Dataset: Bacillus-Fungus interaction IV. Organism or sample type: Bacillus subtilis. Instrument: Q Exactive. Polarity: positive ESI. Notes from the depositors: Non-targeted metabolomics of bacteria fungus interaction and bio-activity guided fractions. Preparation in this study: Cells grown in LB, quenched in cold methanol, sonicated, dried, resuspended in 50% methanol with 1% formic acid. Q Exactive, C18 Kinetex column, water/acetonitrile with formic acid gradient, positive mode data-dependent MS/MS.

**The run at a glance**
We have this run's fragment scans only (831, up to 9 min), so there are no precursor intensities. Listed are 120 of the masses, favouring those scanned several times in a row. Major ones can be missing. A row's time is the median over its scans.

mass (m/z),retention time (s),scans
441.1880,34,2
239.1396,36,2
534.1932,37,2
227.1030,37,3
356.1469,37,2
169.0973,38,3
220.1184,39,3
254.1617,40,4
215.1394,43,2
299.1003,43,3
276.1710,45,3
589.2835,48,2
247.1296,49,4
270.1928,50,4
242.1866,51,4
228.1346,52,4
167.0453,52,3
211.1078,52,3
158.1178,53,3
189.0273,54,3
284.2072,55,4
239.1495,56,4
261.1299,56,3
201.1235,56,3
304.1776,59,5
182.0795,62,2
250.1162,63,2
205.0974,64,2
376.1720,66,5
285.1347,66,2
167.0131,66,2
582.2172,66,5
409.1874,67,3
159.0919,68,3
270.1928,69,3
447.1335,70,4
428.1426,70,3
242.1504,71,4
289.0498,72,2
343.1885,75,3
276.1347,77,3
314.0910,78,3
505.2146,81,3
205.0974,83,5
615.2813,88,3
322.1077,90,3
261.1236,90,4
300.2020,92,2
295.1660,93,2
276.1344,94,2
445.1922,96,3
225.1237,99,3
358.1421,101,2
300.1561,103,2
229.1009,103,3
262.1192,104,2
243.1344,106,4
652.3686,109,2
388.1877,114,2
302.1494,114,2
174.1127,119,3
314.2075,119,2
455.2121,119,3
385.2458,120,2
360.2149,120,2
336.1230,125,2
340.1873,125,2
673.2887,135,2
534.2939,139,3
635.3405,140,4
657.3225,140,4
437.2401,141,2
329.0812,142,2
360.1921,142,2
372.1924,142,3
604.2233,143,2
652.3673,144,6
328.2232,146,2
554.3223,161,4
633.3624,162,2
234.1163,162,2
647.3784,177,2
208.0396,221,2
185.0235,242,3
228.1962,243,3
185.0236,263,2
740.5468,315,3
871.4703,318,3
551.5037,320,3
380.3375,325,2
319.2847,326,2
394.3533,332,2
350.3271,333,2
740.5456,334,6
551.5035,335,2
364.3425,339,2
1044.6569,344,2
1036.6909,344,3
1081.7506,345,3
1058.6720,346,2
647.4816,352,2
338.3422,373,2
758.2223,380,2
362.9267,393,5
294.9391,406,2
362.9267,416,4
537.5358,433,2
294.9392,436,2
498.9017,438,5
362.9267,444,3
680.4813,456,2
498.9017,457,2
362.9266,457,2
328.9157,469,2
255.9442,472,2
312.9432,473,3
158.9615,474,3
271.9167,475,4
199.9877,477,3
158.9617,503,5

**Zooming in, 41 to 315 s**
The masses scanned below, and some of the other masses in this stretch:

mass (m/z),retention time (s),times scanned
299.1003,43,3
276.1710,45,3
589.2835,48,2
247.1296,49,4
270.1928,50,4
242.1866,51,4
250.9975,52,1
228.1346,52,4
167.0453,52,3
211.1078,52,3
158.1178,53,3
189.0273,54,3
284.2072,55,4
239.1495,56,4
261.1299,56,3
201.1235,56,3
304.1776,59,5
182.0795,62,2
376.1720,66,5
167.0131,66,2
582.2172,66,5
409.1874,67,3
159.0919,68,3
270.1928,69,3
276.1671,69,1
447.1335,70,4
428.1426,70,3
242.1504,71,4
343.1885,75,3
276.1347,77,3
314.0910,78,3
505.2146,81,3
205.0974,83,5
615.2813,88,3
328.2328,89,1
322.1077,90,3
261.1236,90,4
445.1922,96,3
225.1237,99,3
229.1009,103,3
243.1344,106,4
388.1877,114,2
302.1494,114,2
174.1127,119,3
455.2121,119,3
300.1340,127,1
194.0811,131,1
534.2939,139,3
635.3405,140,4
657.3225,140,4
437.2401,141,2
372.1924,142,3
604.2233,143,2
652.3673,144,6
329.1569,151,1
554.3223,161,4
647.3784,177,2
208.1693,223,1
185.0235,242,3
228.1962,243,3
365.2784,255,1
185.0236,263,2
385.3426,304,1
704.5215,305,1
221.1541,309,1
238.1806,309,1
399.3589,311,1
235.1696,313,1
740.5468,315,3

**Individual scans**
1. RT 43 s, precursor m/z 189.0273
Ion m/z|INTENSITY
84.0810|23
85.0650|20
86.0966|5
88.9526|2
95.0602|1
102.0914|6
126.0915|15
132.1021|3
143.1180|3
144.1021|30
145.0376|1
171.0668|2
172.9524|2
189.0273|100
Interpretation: Ion formula C7H6N2NaO3+; adduct and structure open. Another ion of the same compound would help confirm this.

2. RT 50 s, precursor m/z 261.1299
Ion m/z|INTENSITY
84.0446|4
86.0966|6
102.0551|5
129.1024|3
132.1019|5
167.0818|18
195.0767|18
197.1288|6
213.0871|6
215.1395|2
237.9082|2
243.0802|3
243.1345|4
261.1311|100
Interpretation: Not annotated.

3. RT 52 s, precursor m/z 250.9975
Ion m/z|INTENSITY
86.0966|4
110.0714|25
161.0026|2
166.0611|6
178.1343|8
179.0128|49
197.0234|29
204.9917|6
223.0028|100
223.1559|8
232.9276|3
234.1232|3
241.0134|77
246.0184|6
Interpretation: Losses from the precursor: CO to 223.0028.

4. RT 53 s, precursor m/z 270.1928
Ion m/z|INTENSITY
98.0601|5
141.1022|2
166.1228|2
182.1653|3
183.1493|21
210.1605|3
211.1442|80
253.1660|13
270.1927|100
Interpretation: [M+H]+ of C12H23N5O2; a weak lead is cyclo(L-Leu-Arg), CC(C)CC1NC(=O)C(CCCNC(=N)N)NC1=O or something close to it. Estimated probability 0.51. Likely class: Carboxylic acids and derivatives.
Annotated peaks:
  m/z 98.0601 C5H8NO+
  m/z 183.1493 C10H19N2O+
  m/z 211.1442 C11H19N2O2+
  m/z 253.1660 C12H21N4O2+
  m/z 270.1927 precursor
Structure candidates for C12H23N5O2 [M+H]+, most likely first:
  cyclo(L-Leu-Arg), CC(C)CC1NC(=O)C(CCCNC(=N)N)NC1=O, p=36%
  CCC(C)C1NC(=O)C(CCCNC(=N)N)NC1=O (in silico), p=8%
  none of these, p=56%

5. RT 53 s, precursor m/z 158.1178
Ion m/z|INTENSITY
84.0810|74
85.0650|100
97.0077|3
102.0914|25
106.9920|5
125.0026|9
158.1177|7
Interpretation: Tentatively N-(4-oxopentyl)propanamide, CCC(=O)NCCCC(C)=O (C8H15NO2, [M+H]+). Estimated probability 0.70.
Annotated peaks:
  m/z 84.0810 C5H10N+
  m/z 85.0650 C5H9O+
  m/z 102.0914 C5H12NO+
  m/z 158.1177 precursor
Structure candidates for C8H15NO2 [M+H]+, most likely first:
  N-(4-oxopentyl)propanamide, CCC(=O)NCCCC(C)=O, p=70%
  none of these, p=30%

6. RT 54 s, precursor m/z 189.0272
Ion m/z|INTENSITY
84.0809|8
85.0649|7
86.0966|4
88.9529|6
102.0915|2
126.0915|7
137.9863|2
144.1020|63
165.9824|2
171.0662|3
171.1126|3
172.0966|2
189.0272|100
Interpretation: Ion formula C7H6N2NaO3+; adduct and structure open. Another ion of the same compound would help confirm this.

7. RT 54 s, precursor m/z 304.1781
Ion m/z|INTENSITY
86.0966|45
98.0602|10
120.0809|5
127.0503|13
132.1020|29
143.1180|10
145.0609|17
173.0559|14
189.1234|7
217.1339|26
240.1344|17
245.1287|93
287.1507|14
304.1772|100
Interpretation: [M+H]+ of C15H21N5O2; probably N=C(N)NCCCC1NC(=O)C(Cc2ccccc2)NC1=O or a near isomer. Estimated probability 0.72.
Annotated peaks:
  m/z 86.0966 C5H12N+
  m/z 98.0602 C5H8NO+
  m/z 120.0809 C8H10N+
  m/z 127.0503 C5H7N2O2+
  m/z 132.1020 C6H14NO2+
  m/z 143.1180 C7H15N2O+
  m/z 217.1339 C13H17N2O+
  m/z 245.1287 C14H17N2O2+
  m/z 287.1507 C15H19N4O2+
  m/z 304.1772 precursor

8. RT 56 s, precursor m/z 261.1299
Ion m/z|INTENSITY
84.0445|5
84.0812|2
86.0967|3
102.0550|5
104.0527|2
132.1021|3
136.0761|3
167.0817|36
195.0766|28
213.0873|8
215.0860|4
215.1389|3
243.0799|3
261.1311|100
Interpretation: Ion formula probably C10H22NaO6+. Another ion of the same compound would help confirm this.

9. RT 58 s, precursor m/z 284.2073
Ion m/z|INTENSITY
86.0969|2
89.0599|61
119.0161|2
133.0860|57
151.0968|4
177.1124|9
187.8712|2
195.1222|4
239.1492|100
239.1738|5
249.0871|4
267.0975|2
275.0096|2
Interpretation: Tentatively 3,6,9,12,15-Pentaoxaheptadecan-1-ol, CCOCCOCCOCCOCCOCCO (C12H26O6, [M+NH4]+). Estimated probability 0.54.
Annotated peaks:
  m/z 89.0599 C4H9O2+
  m/z 133.0860 C6H13O3+
  m/z 195.1222 C8H19O5+
  m/z 239.1492 C10H23O6+
Structure candidates for C12H26O6 [M+NH4]+, most likely first:
  3,6,9,12,15-Pentaoxaheptadecan-1-ol, CCOCCOCCOCCOCCOCCO, p=54%
  none of these, p=46%

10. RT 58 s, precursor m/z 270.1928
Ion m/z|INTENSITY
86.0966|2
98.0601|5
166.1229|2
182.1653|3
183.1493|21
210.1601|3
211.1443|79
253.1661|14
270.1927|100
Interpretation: [M+H]+ of C12H23N5O2; a weak lead is cyclo(L-Leu-Arg), CC(C)CC1NC(=O)C(CCCNC(=N)N)NC1=O or something close to it. Estimated probability 0.51. Likely class: Carboxylic acids and derivatives.
Annotated peaks:
  m/z 98.0601 C5H8NO+
  m/z 183.1493 C10H19N2O+
  m/z 211.1443 C11H19N2O2+
  m/z 253.1661 C12H21N4O2+
  m/z 270.1927 precursor
Structure candidates for C12H23N5O2 [M+H]+, most likely first:
  cyclo(L-Leu-Arg), CC(C)CC1NC(=O)C(CCCNC(=N)N)NC1=O, p=36%
  CCC(C)C1NC(=O)C(CCCNC(=N)N)NC1=O (in silico), p=8%
  none of these, p=56%

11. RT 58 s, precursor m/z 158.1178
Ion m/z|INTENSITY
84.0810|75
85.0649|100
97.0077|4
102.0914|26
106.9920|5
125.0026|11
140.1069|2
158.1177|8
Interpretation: Tentatively N-(4-oxopentyl)propanamide, CCC(=O)NCCCC(C)=O (C8H15NO2, [M+H]+). Estimated probability 0.70.
Annotated peaks:
  m/z 84.0810 C5H10N+
  m/z 85.0649 C5H9O+
  m/z 102.0914 C5H12NO+
  m/z 158.1177 precursor
Structure candidates for C8H15NO2 [M+H]+, most likely first:
  N-(4-oxopentyl)propanamide, CCC(=O)NCCCC(C)=O, p=70%
  none of these, p=30%

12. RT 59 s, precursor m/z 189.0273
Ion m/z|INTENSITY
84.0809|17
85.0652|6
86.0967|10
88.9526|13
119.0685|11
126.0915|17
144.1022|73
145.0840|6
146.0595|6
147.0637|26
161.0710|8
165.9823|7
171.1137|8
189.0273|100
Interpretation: Ion formula C7H6N2NaO3+; adduct and structure open. Another ion of the same compound would help confirm this. Much of the strong signal is not assigned to this ion.

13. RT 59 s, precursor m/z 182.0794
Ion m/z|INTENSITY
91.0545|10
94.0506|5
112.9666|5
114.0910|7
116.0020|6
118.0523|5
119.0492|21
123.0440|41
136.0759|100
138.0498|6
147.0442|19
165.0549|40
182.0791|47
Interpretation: Ion formula probably C7H13NNaO3+. A better scan would help confirm this.

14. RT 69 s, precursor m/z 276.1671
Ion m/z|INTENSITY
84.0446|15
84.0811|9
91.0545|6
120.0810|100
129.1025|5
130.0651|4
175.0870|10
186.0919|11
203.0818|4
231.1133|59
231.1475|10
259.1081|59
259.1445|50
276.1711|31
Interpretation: Ion formula probably C10H22N5O4+. The call may need more than this one scan.

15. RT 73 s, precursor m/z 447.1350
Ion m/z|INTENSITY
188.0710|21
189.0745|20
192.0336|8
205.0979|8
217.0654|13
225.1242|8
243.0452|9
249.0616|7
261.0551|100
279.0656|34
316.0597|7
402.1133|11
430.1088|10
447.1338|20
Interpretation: Losses from the precursor: CH3NO to 402.1133. Formula candidates: C20H23N4O6S+, score 0.37.

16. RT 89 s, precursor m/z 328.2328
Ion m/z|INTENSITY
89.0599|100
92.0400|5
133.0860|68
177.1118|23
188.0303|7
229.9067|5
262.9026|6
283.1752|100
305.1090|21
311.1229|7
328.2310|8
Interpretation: Tentatively CCOCCOCCOCCOCCOCCOCCO (C14H30O7, [M+NH4]+). Estimated probability 0.62.
Annotated peaks:
  m/z 89.0599 C4H9O2+
  m/z 133.0860 C6H13O3+
  m/z 177.1118 C8H17O4+
  m/z 283.1752 C12H27O7+
  m/z 328.2310 precursor
Structure candidates for C14H30O7 [M+NH4]+, most likely first:
  CCOCCOCCOCCOCCOCCOCCO, p=62%
  none of these, p=38%

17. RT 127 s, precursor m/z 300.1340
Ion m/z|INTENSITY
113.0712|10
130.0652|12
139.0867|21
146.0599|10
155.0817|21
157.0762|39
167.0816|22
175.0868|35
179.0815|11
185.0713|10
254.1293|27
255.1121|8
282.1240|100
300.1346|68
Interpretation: [M+H]+ of C16H17N3O3; a weak lead is O=C1C2CC3(O)c4ccccc4NC3N2C(=O)C2CCCN12 or something close to it. Estimated probability 0.51.
Annotated peaks:
  m/z 113.0712 C5H9N2O+
  m/z 130.0652 C9H8N+
  m/z 139.0867 C7H11N2O+
  m/z 146.0599 C9H8NO+
  m/z 155.0817 C7H11N2O2+
  m/z 157.0762 C10H9N2+
  m/z 167.0816 C8H11N2O2+
  m/z 175.0868 C10H11N2O+
  m/z 179.0815 C9H11N2O2+
  m/z 185.0713 C11H9N2O+
  m/z 254.1293 C15H16N3O+
  m/z 255.1121 C15H15N2O2+
  m/z 282.1240 C16H16N3O2+
  m/z 300.1346 precursor

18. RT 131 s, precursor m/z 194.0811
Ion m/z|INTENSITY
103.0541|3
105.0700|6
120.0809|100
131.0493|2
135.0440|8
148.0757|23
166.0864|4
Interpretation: Tentatively Phenylacetylglycine, O=C(O)CNC(=O)Cc1ccccc1 (C10H11NO3, [M+H]+). Estimated probability 0.61.
Annotated peaks:
  m/z 105.0700 C8H9+
  m/z 120.0809 C8H10N+
  m/z 135.0440 C8H7O2+
  m/z 148.0757 C9H10NO+
Structure candidates for C10H11NO3 [M+H]+, most likely first:
  Phenylacetylglycine, O=C(O)CNC(=O)Cc1ccccc1, p=61%
  N-Formyl-phenylalanine, O=CNC(Cc1ccccc1)C(=O)O, p=8%
  none of these, p=31%

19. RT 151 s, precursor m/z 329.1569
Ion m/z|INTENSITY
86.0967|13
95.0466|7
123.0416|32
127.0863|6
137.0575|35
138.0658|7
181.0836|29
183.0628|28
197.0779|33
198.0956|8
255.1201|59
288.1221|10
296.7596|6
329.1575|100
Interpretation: By mass alone: 138.0658 C6H8N3O+, 86.0967 C5H12N+. Often a marker: 86.0967 (leucine or isoleucine immonium); isomers are possible.

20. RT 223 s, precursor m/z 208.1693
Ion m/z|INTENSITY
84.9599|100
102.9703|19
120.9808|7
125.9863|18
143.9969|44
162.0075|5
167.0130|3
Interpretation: Ion formula probably C13H22NO+. Another ion of the same compound would help confirm this. Much of the strong signal is not assigned to this ion.

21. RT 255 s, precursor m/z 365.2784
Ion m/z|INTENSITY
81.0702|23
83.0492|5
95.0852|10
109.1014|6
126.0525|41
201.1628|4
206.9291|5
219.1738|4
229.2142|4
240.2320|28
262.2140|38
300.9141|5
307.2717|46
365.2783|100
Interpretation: [M+Na]+ of C19H38N2O3; probably Lauramidopropyl betaine, CCCCCCCCCCCC(=O)NCCC[N+](C)(C)CC(=O)[O-] or a near isomer. Estimated probability 0.90.
Annotated peaks:
  m/z 81.0702 C6H9+
  m/z 83.0492 C5H7O+
  m/z 95.0852 C7H11+
  m/z 109.1014 C8H13+
  m/z 126.0525 C4H9NNaO2+
  m/z 240.2320 C15H30NO+
  m/z 262.2140 C15H29NNaO+
  m/z 307.2717 C17H36N2NaO+
  m/z 365.2783 precursor

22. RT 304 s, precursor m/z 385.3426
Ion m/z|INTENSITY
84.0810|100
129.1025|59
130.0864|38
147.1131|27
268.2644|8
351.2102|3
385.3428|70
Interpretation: [M+H]+ of C22H44N2O3; probably Lys-C16:0, CCCCCCCCCCCCCCCC(=O)NC(CCCCN)C(=O)O or a near isomer. Estimated probability 0.76. Likely class: Carboxylic acids and derivatives.
Annotated peaks:
  m/z 84.0810 C5H10N+
  m/z 129.1025 C6H13N2O+
  m/z 130.0864 C6H12NO2+
  m/z 147.1131 C6H15N2O2+
  m/z 268.2644 C17H34NO+
  m/z 385.3428 precursor

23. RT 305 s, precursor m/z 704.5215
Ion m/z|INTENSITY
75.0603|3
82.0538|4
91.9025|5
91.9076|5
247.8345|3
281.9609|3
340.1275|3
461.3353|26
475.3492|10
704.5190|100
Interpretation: Ion formula probably C38H75NO8P+. A better scan would help confirm this.

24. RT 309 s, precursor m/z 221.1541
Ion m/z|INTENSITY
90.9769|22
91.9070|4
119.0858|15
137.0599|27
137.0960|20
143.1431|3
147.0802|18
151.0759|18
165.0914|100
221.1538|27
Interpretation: Tentatively 2,6-Di-tert-butyl-1,4-benzoquinone, CC(C)(C)C1=CC(=O)C=C(C(C)(C)C)C1=O (C14H20O2, [M+H]+). Estimated probability 0.63.
Annotated peaks:
  m/z 119.0858 C9H11+
  m/z 137.0599 C8H9O2+
  m/z 137.0960 C9H13O+
  m/z 147.0802 C10H11O+
  m/z 151.0759 C9H11O2+
  m/z 165.0914 C10H13O2+
  m/z 221.1538 precursor
Structure candidates for C14H20O2 [M+H]+, most likely first:
  2,6-Di-tert-butyl-1,4-benzoquinone, CC(C)(C)C1=CC(=O)C=C(C(C)(C)C)C1=O, p=63%
  CC(C)(C)C1=CC(=O)C(C(C)(C)C)=CC1=O, p=7%
  2,2,5,7,8-Pentamethyl-6-chromanol, Cc1c(C)c2c(c(C)c1O)CCC(C)(C)O2, p=6%
  2,6-di(butan-2-yl)cyclohexa-2,5-diene-1,4-dione, CCC(C)C1=CC(=O)C=C(C(C)CC)C1=O, p=4%
  none of these, p=20%

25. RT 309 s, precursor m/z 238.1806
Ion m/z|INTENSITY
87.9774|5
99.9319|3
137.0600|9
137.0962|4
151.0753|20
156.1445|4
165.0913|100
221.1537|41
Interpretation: Comes out with scan 24, and the two masses fit one molecule, C14H20O2, as [M+H]+ there and [M+NH4]+ here. That would make the ion C14H24NO2+.
Annotated peaks:
  m/z 137.0600 C8H9O2+
  m/z 137.0962 C9H13O+
  m/z 151.0753 C9H11O2+
  m/z 165.0913 C10H13O2+
  m/z 221.1537 C14H21O2+

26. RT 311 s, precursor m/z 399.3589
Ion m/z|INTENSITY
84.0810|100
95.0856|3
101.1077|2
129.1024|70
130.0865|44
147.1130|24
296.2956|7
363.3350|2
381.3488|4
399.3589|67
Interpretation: Level 2: Lys-C17:0 | C23H46N2O3 | [M+H]+ | CCCCCCCCCCCCCCCCC(=O)NC(CCCCN)C(=O)O The spectrum does not place double bonds or branches.
Annotated peaks:
  m/z 84.0810 C5H10N+
  m/z 95.0856 C7H11+
  m/z 101.1077 C5H13N2+
  m/z 129.1024 C6H13N2O+
  m/z 130.0865 C6H12NO2+
  m/z 147.1130 C6H15N2O2+
  m/z 296.2956 C19H38NO+
  m/z 381.3488 C23H45N2O2+
  m/z 399.3589 precursor

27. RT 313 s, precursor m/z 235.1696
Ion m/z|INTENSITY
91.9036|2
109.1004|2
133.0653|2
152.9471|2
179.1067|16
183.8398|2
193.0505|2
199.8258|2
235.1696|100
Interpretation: C15H23O2+; most likely C15H22O2 as [M+H]+. No structure assigned. Estimated probability 0.85.
Annotated peaks:
  m/z 109.1004 C8H13+
  m/z 133.0653 C9H9O+
  m/z 179.1067 C11H15O2+
  m/z 235.1696 precursor

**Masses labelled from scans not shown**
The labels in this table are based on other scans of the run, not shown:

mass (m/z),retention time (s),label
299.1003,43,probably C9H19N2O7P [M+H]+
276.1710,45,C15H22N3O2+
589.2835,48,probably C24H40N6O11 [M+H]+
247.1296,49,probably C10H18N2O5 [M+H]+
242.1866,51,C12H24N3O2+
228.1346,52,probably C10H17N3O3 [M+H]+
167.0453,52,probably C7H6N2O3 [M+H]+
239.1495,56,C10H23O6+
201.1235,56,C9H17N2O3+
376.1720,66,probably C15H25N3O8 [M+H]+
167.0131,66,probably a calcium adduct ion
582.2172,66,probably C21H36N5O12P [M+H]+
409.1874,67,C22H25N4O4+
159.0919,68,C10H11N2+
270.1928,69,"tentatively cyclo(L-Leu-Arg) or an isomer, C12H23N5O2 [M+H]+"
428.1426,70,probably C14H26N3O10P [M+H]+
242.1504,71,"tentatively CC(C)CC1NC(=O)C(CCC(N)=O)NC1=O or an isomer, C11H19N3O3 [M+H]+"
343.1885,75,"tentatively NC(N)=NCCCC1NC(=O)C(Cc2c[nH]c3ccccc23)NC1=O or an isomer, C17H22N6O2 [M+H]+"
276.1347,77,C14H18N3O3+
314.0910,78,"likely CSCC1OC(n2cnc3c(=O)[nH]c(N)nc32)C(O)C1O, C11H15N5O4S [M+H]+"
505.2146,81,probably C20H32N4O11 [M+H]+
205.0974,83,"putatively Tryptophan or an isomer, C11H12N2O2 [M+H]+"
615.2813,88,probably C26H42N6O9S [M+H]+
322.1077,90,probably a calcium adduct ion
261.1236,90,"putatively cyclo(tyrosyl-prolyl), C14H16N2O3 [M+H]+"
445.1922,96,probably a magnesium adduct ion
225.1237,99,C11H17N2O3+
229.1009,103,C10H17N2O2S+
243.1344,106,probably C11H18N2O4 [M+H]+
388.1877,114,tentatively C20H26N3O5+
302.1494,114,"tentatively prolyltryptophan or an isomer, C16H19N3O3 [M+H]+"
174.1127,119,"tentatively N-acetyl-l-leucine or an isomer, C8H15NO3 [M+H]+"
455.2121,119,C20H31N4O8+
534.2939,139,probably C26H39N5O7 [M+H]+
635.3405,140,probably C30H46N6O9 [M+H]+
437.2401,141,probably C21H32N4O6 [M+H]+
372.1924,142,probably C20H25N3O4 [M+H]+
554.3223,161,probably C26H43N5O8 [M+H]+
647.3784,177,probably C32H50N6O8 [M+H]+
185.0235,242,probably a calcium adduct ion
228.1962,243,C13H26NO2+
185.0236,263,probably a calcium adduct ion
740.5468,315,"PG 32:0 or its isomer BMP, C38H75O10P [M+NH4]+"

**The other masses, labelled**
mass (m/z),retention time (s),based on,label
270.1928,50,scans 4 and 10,"tentatively cyclo(L-Leu-Arg) or an isomer, C12H23N5O2 [M+H]+"
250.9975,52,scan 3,no label
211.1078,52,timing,probably [M+H-NH3]+ of the molecule that gives 228.1346 (C10H17N3O3)
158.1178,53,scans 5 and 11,"tentatively N-(4-oxopentyl)propanamide, C8H15NO2 [M+H]+"
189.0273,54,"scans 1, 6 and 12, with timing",probably [M+Na]+ of the molecule that gives 167.0453 (C7H6N2O3)
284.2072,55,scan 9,"tentatively 3,6,9,12,15-Pentaoxaheptadecan-1-ol, C12H26O6 [M+NH4]+, usually a lab contaminant"
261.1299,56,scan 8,tentatively C10H22NaO6+
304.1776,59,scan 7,"likely N=C(N)NCCCC1NC(=O)C(Cc2ccccc2)NC1=O or an isomer, C15H21N5O2 [M+H]+"
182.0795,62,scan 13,tentatively C7H13NNaO3+
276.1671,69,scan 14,tentatively C10H22N5O4+
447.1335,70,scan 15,no label
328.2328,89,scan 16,"tentatively CCOCCOCCOCCOCCOCCOCCO, C14H30O7 [M+NH4]+, usually a lab contaminant"
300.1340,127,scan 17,"tentatively O=C1C2CC3(O)c4ccccc4NC3N2C(=O)C2CCCN12 or an isomer, C16H17N3O3 [M+H]+"
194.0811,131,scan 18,"tentatively Phenylacetylglycine, C10H11NO3 [M+H]+"
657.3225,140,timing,probably [M+Na]+ of the molecule that gives 635.3405 (C30H46N6O9)
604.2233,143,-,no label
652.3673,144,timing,probably [M+NH4]+ of the molecule that gives 635.3405 (C30H46N6O9)
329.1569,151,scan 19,no label
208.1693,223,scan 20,tentatively C13H22NO+ (the spectrum may be mixed)
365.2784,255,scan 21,"likely Lauramidopropyl betaine or an isomer, C19H38N2O3 [M+Na]+, usually a lab contaminant"
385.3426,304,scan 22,"likely Lys-C16:0 or an isomer, C22H44N2O3 [M+H]+"
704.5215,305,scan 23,tentatively C38H75NO8P+
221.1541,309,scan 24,"tentatively 2,6-Di-tert-butyl-1,4-benzoquinone, C14H20O2 [M+H]+, usually a lab contaminant"
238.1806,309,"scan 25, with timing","probably [M+NH4]+ of the molecule that gives 221.1541 (tentatively 2,6-Di-tert-butyl-1,4-benzoquinone), usually a lab contaminant"
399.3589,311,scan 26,"putatively Lys-C17:0 or an isomer, C23H46N2O3 [M+H]+"
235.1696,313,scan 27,probably C15H22O2 [M+H]+

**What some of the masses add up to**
- At 52 s, 2 masses probably come from one molecule, C10H17N3O3: 228.1346 [M+H]+ and 211.1078 [M+H-NH3]+.
- At 52 s, 2 masses probably come from one molecule, C7H6N2O3: 167.0453 [M+H]+ and 189.0273 [M+Na]+.
- At 140 s, 3 masses probably come from one molecule, C30H46N6O9: 635.3405 [M+H]+, 657.3225 [M+Na]+ and 652.3673 [M+NH4]+.
- At 309 s, 2 masses probably come from one molecule, tentatively 2,6-Di-tert-butyl-1,4-benzoquinone (C14H20O2), usually a lab contaminant: 221.1541 [M+H]+ and 238.1806 [M+NH4]+.